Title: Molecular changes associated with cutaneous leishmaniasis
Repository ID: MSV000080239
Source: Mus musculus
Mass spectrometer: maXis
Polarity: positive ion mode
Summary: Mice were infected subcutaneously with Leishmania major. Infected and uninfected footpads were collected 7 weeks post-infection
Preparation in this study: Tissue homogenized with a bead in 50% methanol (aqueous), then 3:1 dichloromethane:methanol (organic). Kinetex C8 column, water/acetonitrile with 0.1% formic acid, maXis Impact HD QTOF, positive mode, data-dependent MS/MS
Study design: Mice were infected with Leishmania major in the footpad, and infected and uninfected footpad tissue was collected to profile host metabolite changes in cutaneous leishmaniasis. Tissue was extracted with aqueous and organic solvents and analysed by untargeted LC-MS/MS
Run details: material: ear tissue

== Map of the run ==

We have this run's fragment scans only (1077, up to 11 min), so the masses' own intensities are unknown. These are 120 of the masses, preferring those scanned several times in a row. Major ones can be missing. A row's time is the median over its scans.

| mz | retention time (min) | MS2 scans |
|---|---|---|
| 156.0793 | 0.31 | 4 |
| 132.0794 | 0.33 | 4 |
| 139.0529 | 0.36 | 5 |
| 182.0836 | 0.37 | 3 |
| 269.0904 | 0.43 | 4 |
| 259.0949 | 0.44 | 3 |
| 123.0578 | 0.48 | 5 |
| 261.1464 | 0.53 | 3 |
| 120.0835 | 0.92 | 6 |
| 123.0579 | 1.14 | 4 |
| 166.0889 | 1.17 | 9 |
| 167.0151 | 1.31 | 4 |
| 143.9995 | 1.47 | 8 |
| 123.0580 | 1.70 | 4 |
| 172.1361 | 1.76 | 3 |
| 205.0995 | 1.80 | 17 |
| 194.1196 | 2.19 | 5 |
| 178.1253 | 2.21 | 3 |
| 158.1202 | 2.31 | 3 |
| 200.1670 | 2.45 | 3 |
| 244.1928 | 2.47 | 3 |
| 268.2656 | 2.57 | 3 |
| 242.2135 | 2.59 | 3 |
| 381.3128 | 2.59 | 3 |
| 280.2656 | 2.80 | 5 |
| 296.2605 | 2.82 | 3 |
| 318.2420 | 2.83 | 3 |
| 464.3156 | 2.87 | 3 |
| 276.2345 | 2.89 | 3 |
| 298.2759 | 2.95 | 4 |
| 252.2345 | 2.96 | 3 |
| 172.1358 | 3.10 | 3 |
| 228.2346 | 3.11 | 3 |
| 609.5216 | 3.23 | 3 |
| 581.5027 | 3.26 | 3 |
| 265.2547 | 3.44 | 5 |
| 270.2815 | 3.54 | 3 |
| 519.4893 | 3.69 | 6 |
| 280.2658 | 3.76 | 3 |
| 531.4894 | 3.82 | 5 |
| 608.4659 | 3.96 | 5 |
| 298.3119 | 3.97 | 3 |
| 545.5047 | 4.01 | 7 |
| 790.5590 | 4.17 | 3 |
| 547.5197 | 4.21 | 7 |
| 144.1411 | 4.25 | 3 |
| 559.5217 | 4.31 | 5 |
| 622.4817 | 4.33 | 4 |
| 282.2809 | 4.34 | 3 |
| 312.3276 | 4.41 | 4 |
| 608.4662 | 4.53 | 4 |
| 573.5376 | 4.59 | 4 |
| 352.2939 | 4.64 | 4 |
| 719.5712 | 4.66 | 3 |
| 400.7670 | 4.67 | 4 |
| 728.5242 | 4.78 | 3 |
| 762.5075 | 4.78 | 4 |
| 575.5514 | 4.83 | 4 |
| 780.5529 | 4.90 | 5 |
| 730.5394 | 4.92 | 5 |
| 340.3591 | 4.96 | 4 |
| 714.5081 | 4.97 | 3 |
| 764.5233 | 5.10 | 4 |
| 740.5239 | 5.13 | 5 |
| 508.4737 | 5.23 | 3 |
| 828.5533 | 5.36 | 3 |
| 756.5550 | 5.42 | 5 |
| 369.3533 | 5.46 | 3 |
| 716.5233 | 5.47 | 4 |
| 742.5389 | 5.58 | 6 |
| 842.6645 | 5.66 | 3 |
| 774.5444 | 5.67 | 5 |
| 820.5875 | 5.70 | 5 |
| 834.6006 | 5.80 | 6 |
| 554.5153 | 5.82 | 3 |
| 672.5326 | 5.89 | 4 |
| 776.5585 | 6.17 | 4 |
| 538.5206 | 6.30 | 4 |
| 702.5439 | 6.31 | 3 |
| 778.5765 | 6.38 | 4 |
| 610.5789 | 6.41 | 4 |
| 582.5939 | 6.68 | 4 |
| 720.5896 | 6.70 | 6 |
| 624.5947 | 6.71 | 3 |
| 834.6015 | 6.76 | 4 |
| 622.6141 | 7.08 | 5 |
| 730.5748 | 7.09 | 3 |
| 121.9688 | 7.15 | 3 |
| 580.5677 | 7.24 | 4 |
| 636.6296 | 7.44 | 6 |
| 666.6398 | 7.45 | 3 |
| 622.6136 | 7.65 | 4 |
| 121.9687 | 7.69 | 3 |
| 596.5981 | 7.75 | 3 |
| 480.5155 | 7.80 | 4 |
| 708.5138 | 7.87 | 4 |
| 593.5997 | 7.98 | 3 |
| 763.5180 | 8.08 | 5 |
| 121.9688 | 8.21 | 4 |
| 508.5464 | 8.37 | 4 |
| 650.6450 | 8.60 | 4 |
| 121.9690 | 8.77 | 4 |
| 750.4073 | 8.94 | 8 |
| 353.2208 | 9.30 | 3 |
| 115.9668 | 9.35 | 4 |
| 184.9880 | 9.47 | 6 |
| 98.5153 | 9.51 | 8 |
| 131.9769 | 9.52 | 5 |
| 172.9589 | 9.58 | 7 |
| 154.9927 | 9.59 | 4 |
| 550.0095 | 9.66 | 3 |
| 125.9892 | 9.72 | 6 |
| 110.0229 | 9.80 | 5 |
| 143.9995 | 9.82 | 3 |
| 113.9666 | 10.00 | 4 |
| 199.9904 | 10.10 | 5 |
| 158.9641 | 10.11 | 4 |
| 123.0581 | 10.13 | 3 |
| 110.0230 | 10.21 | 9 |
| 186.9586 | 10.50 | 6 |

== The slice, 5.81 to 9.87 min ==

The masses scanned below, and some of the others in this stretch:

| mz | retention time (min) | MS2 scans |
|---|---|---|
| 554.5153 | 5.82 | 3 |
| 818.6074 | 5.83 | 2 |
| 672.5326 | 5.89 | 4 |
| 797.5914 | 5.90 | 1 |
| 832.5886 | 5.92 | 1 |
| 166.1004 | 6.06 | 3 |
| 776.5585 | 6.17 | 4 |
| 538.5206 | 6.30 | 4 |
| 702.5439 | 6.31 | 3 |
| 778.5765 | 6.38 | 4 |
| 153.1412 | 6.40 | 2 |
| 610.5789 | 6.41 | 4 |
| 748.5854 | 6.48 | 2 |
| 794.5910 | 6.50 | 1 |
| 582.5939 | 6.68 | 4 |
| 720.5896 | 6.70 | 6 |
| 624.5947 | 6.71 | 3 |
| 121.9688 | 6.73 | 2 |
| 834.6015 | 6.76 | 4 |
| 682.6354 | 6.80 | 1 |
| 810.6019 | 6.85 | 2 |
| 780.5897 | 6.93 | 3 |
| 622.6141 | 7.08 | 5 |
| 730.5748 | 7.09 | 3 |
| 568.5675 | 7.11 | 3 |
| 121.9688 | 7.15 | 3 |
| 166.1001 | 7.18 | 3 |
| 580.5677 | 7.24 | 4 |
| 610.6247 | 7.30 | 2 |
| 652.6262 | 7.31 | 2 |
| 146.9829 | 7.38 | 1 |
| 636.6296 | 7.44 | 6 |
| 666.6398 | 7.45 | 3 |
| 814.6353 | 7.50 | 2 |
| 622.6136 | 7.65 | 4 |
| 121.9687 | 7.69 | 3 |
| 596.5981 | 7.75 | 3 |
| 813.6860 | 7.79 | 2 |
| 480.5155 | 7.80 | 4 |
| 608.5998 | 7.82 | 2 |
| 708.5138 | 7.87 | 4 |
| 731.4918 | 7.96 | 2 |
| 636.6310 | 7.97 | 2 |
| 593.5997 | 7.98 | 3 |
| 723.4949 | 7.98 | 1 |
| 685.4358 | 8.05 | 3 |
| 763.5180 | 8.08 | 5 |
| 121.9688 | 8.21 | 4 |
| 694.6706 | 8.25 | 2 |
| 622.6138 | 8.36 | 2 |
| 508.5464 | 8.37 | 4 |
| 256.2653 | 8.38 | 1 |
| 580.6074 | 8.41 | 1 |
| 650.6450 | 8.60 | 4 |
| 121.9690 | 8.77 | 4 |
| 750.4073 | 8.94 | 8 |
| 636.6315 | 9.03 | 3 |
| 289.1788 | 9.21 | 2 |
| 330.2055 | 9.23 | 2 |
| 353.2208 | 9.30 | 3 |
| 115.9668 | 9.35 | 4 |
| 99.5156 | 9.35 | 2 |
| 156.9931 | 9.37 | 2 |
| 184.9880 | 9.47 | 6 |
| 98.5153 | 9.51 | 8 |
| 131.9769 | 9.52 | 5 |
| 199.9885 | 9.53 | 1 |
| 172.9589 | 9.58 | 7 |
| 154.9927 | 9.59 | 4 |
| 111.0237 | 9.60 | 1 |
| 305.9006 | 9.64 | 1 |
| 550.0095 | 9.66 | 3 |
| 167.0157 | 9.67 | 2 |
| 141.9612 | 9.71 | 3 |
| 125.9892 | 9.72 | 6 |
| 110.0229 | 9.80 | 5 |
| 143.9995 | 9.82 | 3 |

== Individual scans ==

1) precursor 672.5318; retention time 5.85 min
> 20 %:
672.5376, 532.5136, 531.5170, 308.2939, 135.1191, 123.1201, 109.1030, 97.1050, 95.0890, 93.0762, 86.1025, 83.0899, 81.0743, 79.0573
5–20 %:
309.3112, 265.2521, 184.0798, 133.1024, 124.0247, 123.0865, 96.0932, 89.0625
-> Probably PE O-33:1, C38H76NO7P, as [M+H-H2O]+. Much of the strong signal is not assigned to this ion.

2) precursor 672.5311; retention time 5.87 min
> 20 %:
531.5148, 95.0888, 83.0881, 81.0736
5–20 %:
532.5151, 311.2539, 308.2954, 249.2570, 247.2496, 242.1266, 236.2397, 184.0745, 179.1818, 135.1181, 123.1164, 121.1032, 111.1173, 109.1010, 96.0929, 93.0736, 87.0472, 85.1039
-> Tentative composition C38H75NO6P+. A better scan would help confirm this. Much of the strong signal is not assigned to this ion.

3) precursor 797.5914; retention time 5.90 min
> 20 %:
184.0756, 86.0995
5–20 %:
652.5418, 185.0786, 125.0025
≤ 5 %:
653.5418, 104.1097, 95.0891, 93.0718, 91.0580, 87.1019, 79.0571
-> Tentative composition C45H83NO8P+.

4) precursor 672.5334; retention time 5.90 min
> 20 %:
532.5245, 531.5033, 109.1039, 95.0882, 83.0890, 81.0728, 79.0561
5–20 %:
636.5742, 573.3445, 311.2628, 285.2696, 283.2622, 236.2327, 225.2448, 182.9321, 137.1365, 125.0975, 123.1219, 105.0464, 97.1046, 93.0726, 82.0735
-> Tentative composition C38H75NO6P+. A better scan would help confirm this. Much of the strong signal is not assigned to this ion.

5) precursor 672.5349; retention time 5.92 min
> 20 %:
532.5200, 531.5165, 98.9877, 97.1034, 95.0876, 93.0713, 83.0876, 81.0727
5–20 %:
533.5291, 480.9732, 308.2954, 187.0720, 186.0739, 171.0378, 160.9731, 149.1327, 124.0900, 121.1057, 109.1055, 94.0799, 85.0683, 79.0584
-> Tentative composition C38H75NO6P+. A better scan would help confirm this. Much of the strong signal is not assigned to this ion.

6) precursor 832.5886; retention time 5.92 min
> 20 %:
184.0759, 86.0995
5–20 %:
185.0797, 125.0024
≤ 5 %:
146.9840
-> Ion C48H83NO8P+, likely [M+H]+ of C48H82NO8P; structure open. Estimated probability 0.87. Likely class: Glycerophospholipids. A better scan would help confirm this.
Fragment ions: 184.0759: C12H10NO+

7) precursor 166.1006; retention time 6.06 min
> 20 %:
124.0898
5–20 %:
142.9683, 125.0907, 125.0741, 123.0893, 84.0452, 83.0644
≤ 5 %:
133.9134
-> Precursor loses C2H2O to 124.0898. Formula: undetermined. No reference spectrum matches.

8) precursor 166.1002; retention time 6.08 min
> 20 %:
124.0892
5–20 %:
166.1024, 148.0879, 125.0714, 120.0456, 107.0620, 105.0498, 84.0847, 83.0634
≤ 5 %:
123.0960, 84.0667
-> Ion C8H12N3O+, likely [M+H]+ of C8H11N3O; structure open.

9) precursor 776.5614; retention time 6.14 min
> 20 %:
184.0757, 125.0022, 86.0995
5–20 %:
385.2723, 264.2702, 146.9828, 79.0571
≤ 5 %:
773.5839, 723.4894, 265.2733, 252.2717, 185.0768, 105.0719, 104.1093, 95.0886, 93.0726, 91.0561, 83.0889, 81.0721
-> Tentative composition C45H79NO7P+. Estimated probability 0.77. Likely class: Glycerophospholipids. A better scan would help confirm this.
Fragment ions: 184.0757: C12H10NO+ | 264.2702: C18H34N+

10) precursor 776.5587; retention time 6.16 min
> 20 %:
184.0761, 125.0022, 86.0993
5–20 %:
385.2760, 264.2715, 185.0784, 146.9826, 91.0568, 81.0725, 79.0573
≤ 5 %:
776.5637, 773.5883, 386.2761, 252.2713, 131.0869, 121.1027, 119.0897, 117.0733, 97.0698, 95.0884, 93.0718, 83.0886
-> Tentative composition C45H79NO7P+. A better scan would help confirm this. Estimated probability 0.76.
Fragment ions: 184.0761: C12H10NO+ | 264.2715: C18H34N+ | 385.2760: C25H37O3+ | 776.5637: C45H79NO7P+ (precursor)

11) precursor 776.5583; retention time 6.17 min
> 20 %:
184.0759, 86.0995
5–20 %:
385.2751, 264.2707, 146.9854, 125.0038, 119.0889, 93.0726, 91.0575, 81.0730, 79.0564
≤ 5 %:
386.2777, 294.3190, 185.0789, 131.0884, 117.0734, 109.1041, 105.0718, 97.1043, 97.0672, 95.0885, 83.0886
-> Tentative composition C45H79NO7P+. A better scan would help confirm this. Estimated probability 0.76.
Fragment ions: 146.9854: C4H4O4P+ | 184.0759: C12H10NO+ | 264.2707: C18H34N+

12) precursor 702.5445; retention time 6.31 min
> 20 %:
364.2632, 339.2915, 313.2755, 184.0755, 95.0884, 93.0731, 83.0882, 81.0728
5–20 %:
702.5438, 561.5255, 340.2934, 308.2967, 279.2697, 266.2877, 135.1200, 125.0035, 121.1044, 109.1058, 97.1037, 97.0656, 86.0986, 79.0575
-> Ion formula C39H77NO7P+; adduct and structure open. Estimated probability 0.97. Likely class: Glycerophospholipids. A better scan would help confirm this.
Fragment ions: 97.0656: C6H9O+ | 279.2697: C19H35O+ | 308.2967: C20H38NO+ | 313.2755: C19H37O3+ | 339.2915: C21H39O3+ | 561.5255: C37H69O3+ | 702.5438: C39H77NO7P+ (precursor)

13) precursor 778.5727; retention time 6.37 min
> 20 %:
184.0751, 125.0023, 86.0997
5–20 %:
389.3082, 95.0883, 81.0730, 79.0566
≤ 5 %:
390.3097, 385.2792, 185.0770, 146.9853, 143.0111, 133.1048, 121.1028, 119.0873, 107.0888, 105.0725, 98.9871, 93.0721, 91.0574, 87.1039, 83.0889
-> Tentative composition C45H81NO7P+. Estimated probability 0.89. Likely class: Glycerophospholipids.
Fragment ions: 146.9853: C4H4O4P+

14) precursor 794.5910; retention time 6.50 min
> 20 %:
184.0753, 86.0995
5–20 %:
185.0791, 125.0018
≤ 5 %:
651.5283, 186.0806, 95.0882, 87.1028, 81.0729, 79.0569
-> A weak lead: PC O-34:1;O3, C42H84NO10P, [M+H]+. Estimated probability 0.65.

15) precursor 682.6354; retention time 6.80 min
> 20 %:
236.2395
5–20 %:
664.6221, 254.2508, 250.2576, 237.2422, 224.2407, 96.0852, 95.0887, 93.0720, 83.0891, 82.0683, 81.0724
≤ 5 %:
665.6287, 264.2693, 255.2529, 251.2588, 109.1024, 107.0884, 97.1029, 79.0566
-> A weak lead: Cer 42:1;O4, C42H83NO5, [M+H]+. Estimated probability 0.72.
Fragment ions: 236.2395: C16H30N+ | 254.2508: C16H32NO+ | 664.6221: C42H82NO4+ (H2O lost)

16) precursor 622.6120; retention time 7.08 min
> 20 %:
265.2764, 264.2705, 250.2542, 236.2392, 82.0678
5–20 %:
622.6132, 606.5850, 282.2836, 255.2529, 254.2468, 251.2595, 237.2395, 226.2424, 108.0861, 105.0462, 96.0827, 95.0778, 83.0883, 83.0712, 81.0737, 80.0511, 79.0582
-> A weak lead: Cer 40:1;O2, C40H79NO3, [M+H]+. Estimated probability 0.58.
Fragment ions: 80.0511: C5H6N+ | 236.2392: C16H30N+ | 250.2542: C17H32N+ | 254.2468: C16H32NO+ | 264.2705: C18H34N+ | 606.5850: C39H76NO3+ (CH4 lost) | 622.6132: C40H80NO3+ (precursor)

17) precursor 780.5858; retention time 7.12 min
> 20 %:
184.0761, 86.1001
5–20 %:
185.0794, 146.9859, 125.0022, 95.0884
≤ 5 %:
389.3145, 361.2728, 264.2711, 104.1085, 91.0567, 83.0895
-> Tentative composition C45H83NO7P+. Estimated probability 0.88. Likely class: Glycerophospholipids.
Fragment ions: 146.9859: C4H4O4P+ | 184.0761: C12H10NO+ | 264.2711: C18H34N+

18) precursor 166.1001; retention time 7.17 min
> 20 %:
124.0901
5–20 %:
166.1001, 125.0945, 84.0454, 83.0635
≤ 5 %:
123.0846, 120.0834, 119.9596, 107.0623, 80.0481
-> Ion C8H12N3O+, likely [M+H]+ of C8H11N3O; structure open. Much of the strong signal is not assigned to this ion.

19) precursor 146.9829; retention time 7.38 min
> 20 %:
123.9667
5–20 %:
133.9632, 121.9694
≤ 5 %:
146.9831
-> Likely inorganic or metal-containing ion. Estimated probability 0.80.

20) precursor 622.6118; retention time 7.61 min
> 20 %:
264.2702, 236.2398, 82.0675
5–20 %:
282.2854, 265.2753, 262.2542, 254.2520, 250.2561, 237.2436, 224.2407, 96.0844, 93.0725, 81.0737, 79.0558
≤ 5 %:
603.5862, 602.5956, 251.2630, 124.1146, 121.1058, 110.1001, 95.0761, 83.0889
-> A weak lead: Cer 40:1;O2, C40H79NO3, [M+H]+. Estimated probability 0.60.
Fragment ions: 79.0558: C6H7+ | 236.2398: C16H30N+ | 262.2542: C18H32N+ | 264.2702: C18H34N+

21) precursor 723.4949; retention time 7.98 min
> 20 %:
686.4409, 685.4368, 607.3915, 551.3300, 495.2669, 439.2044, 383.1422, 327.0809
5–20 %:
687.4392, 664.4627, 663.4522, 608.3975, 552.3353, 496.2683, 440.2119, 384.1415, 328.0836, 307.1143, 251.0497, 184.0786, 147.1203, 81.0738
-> Tentative composition C37H73NO10P+. What was isolated is the M+1 isotope of that ion.

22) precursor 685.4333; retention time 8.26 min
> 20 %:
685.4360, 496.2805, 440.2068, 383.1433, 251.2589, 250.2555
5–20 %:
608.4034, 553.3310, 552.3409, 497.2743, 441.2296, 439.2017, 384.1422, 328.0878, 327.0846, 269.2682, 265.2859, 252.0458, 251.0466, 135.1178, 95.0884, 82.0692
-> Fragments with one fitting formula: 135.1178 C10H15+. Formula: undetermined. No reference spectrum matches.

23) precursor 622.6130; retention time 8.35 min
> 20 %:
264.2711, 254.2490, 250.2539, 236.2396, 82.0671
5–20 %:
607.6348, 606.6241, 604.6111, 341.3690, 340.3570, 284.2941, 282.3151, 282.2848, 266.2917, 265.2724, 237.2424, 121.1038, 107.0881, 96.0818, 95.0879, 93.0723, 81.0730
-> A weak lead: Cer 40:1;O2, C40H79NO3, [M+H]+. Estimated probability 0.59.
Fragment ions: 96.0818: C6H10N+ | 236.2396: C16H30N+ | 250.2539: C17H32N+ | 254.2490: C16H32NO+ | 264.2711: C18H34N+ | 282.3151: C19H40N+ | 284.2941: C18H38NO+ | 340.3570: C22H46NO+

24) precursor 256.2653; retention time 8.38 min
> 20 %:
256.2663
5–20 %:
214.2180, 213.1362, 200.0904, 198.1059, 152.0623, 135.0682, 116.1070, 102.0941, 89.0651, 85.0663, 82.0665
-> Tentative composition C16H34NO+. May be an in-source fragment.

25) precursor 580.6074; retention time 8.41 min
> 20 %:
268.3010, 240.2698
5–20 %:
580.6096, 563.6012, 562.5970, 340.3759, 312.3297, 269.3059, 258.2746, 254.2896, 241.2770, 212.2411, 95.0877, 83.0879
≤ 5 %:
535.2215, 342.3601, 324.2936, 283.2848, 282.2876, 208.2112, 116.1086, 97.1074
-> Ion C38H78NO2+, likely [M+H]+ of C38H77NO2; structure open. Estimated probability 0.70.
Fragment ions: 240.2698: C16H34N+ | 268.3010: C18H38N+ | 312.3297: C20H42NO+ | 562.5970: C38H76NO+ (H2O lost) | 580.6096: C38H78NO2+ (precursor)
Ranked candidates for C38H77NO2 [M+H]+: N-(1-hydroxyoctadecan-2-yl)icosanamide, CCCCCCCCCCCCCCCCCCCC(=O)NC(CO)CCCCCCCCCCCCCCCC, p=8% | N-[(2S,3R)-3-hydroxyoctadecan-2-yl]icosanamide, CCCCCCCCCCCCCCCCCCCC(=O)NC(C)C(O)CCCCCCCCCCCCCCC, p=3% | none of these, p=89%

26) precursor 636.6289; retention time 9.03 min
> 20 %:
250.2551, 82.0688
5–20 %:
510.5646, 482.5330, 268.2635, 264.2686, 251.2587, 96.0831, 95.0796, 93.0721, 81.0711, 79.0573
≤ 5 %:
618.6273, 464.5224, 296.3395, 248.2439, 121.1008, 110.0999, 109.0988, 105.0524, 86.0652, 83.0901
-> Ion C41H82NO3+, likely [M+H]+ of C41H81NO3; structure open. Estimated probability 0.86.
Fragment ions: 81.0711: C6H9+ | 250.2551: C17H32N+ | 264.2686: C18H34N+ | 268.2635: C17H34NO+ | 482.5330: C32H68NO+ | 510.5646: C34H72NO+

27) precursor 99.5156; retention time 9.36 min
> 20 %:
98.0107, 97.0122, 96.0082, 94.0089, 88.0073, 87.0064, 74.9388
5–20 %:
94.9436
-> Formula: undetermined. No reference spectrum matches.

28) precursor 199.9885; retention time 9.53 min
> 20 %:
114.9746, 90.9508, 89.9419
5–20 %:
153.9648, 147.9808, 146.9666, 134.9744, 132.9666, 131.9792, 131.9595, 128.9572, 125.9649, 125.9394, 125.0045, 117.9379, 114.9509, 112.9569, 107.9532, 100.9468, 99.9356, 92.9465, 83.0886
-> Likely inorganic or metal-containing ion. A better scan would help confirm this. Estimated probability 0.78.

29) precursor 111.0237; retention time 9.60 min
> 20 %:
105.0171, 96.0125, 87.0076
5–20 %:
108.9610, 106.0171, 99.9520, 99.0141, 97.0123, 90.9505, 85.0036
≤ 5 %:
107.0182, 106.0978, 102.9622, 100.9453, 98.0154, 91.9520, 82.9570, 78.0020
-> Formula: undetermined. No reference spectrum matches.

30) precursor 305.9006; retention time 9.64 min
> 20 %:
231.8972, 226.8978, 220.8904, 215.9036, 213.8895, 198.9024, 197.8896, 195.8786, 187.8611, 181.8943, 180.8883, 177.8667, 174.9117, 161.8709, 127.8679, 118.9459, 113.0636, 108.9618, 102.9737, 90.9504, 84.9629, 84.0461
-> Fragments with one fitting formula: 84.0461 C4H6NO+. Often a marker: 84.0461 (glutamate or glutamine fragment); isomers are possible. Formula: undetermined. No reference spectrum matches.

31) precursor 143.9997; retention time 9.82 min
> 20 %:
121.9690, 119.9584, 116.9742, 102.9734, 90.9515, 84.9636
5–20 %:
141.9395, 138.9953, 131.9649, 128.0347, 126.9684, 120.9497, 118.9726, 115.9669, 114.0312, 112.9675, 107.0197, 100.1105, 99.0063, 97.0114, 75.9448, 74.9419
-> Likely inorganic or metal-containing ion. A better scan would help confirm this. Estimated probability 0.66.

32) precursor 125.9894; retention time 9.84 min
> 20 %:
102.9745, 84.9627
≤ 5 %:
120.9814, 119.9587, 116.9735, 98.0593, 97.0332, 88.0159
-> Likely inorganic or metal-containing ion. Estimated probability 0.80.

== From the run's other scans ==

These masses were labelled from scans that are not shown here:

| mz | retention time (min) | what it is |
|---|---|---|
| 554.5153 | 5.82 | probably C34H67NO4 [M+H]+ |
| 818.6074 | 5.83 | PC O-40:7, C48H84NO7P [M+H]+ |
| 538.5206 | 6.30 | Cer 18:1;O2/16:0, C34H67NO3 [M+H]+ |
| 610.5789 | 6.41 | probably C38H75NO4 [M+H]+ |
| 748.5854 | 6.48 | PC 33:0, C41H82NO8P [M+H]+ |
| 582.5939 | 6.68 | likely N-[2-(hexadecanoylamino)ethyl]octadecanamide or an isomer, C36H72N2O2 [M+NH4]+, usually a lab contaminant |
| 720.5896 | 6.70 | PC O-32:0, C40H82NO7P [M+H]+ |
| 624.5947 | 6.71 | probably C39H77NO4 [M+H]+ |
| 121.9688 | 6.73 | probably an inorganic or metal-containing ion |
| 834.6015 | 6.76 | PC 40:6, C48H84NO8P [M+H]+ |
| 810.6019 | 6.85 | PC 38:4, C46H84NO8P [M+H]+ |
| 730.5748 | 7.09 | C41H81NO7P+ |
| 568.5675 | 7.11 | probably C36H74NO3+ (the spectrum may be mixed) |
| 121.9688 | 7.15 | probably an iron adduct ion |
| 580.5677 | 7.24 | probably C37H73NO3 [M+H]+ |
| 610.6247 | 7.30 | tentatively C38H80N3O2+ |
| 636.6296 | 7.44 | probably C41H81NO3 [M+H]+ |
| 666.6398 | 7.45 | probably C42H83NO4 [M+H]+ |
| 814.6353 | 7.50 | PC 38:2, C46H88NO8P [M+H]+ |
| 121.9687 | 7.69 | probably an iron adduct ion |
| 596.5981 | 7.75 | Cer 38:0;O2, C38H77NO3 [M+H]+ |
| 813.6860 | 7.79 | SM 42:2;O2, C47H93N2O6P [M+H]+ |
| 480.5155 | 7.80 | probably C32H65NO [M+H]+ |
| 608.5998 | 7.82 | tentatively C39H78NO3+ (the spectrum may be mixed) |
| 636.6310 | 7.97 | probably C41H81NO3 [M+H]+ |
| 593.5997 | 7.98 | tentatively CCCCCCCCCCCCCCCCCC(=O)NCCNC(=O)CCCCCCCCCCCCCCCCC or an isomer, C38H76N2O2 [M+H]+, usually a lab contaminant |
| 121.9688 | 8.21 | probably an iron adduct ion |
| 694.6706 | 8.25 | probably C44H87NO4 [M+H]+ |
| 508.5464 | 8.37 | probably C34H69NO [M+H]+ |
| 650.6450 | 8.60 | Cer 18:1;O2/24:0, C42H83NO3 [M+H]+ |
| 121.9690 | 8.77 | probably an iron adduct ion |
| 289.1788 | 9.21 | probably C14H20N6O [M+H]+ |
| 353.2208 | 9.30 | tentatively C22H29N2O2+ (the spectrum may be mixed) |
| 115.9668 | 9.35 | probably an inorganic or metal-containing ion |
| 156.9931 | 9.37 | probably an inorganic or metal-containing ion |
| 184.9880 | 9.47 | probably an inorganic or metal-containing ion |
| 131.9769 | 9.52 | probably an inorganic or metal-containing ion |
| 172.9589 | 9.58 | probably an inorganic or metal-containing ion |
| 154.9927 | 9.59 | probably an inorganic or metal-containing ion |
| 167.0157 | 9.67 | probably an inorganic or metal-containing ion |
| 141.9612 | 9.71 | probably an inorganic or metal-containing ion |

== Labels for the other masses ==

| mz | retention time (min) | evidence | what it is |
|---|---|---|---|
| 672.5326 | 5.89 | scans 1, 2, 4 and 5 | likely PE O-33:1, C38H76NO7P [M+H-H2O]+ (the spectrum may be mixed) |
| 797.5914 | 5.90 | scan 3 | perhaps an isotope peak of C45H83NO8P+ |
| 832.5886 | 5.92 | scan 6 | probably C48H82NO8P [M+H]+ |
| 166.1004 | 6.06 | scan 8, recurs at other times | probably C8H11N3O [M+H]+ (perhaps background, or a peak's tail) |
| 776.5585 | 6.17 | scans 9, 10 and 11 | tentatively C45H79NO7P+ |
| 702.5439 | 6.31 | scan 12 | probably C39H77NO7P+ |
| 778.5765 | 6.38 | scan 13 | tentatively C45H81NO7P+ |
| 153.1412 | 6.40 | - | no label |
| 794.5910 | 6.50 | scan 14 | tentatively PC O-34:1;O3, C42H84NO10P [M+H]+ |
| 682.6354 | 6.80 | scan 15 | tentatively Cer 42:1;O4, C42H83NO5 [M+H]+ |
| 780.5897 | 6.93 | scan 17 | tentatively C45H83NO7P+ |
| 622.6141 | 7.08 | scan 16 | tentatively Cer 40:1;O2, C40H79NO3 [M+H]+ |
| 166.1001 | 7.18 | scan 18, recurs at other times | probably C8H11N3O [M+H]+ (the spectrum may be mixed) (perhaps background, or a peak's tail) |
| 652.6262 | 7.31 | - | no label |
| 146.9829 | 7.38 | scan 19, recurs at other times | probably an inorganic or metal-containing ion (perhaps background, or a peak's tail) |
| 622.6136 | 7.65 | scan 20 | tentatively Cer 40:1;O2, C40H79NO3 [M+H]+ |
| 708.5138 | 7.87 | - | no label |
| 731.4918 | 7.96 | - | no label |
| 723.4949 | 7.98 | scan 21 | perhaps an isotope peak of C37H73NO10P+ |
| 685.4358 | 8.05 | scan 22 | no label |
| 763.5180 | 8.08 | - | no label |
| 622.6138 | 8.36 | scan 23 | tentatively Cer 40:1;O2, C40H79NO3 [M+H]+ |
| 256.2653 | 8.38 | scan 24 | tentatively C16H34NO+ |
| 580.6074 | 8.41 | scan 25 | probably C38H77NO2 [M+H]+ |
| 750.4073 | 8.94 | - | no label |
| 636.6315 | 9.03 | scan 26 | probably C41H81NO3 [M+H]+ |
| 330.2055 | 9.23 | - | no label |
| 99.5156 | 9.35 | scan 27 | no label |
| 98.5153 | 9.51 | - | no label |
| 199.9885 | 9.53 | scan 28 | probably an inorganic or metal-containing ion |
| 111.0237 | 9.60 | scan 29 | no label |
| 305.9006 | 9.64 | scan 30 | no label |
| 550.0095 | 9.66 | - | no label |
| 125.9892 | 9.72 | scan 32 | probably an inorganic or metal-containing ion |
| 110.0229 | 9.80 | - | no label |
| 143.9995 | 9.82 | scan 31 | probably an inorganic or metal-containing ion |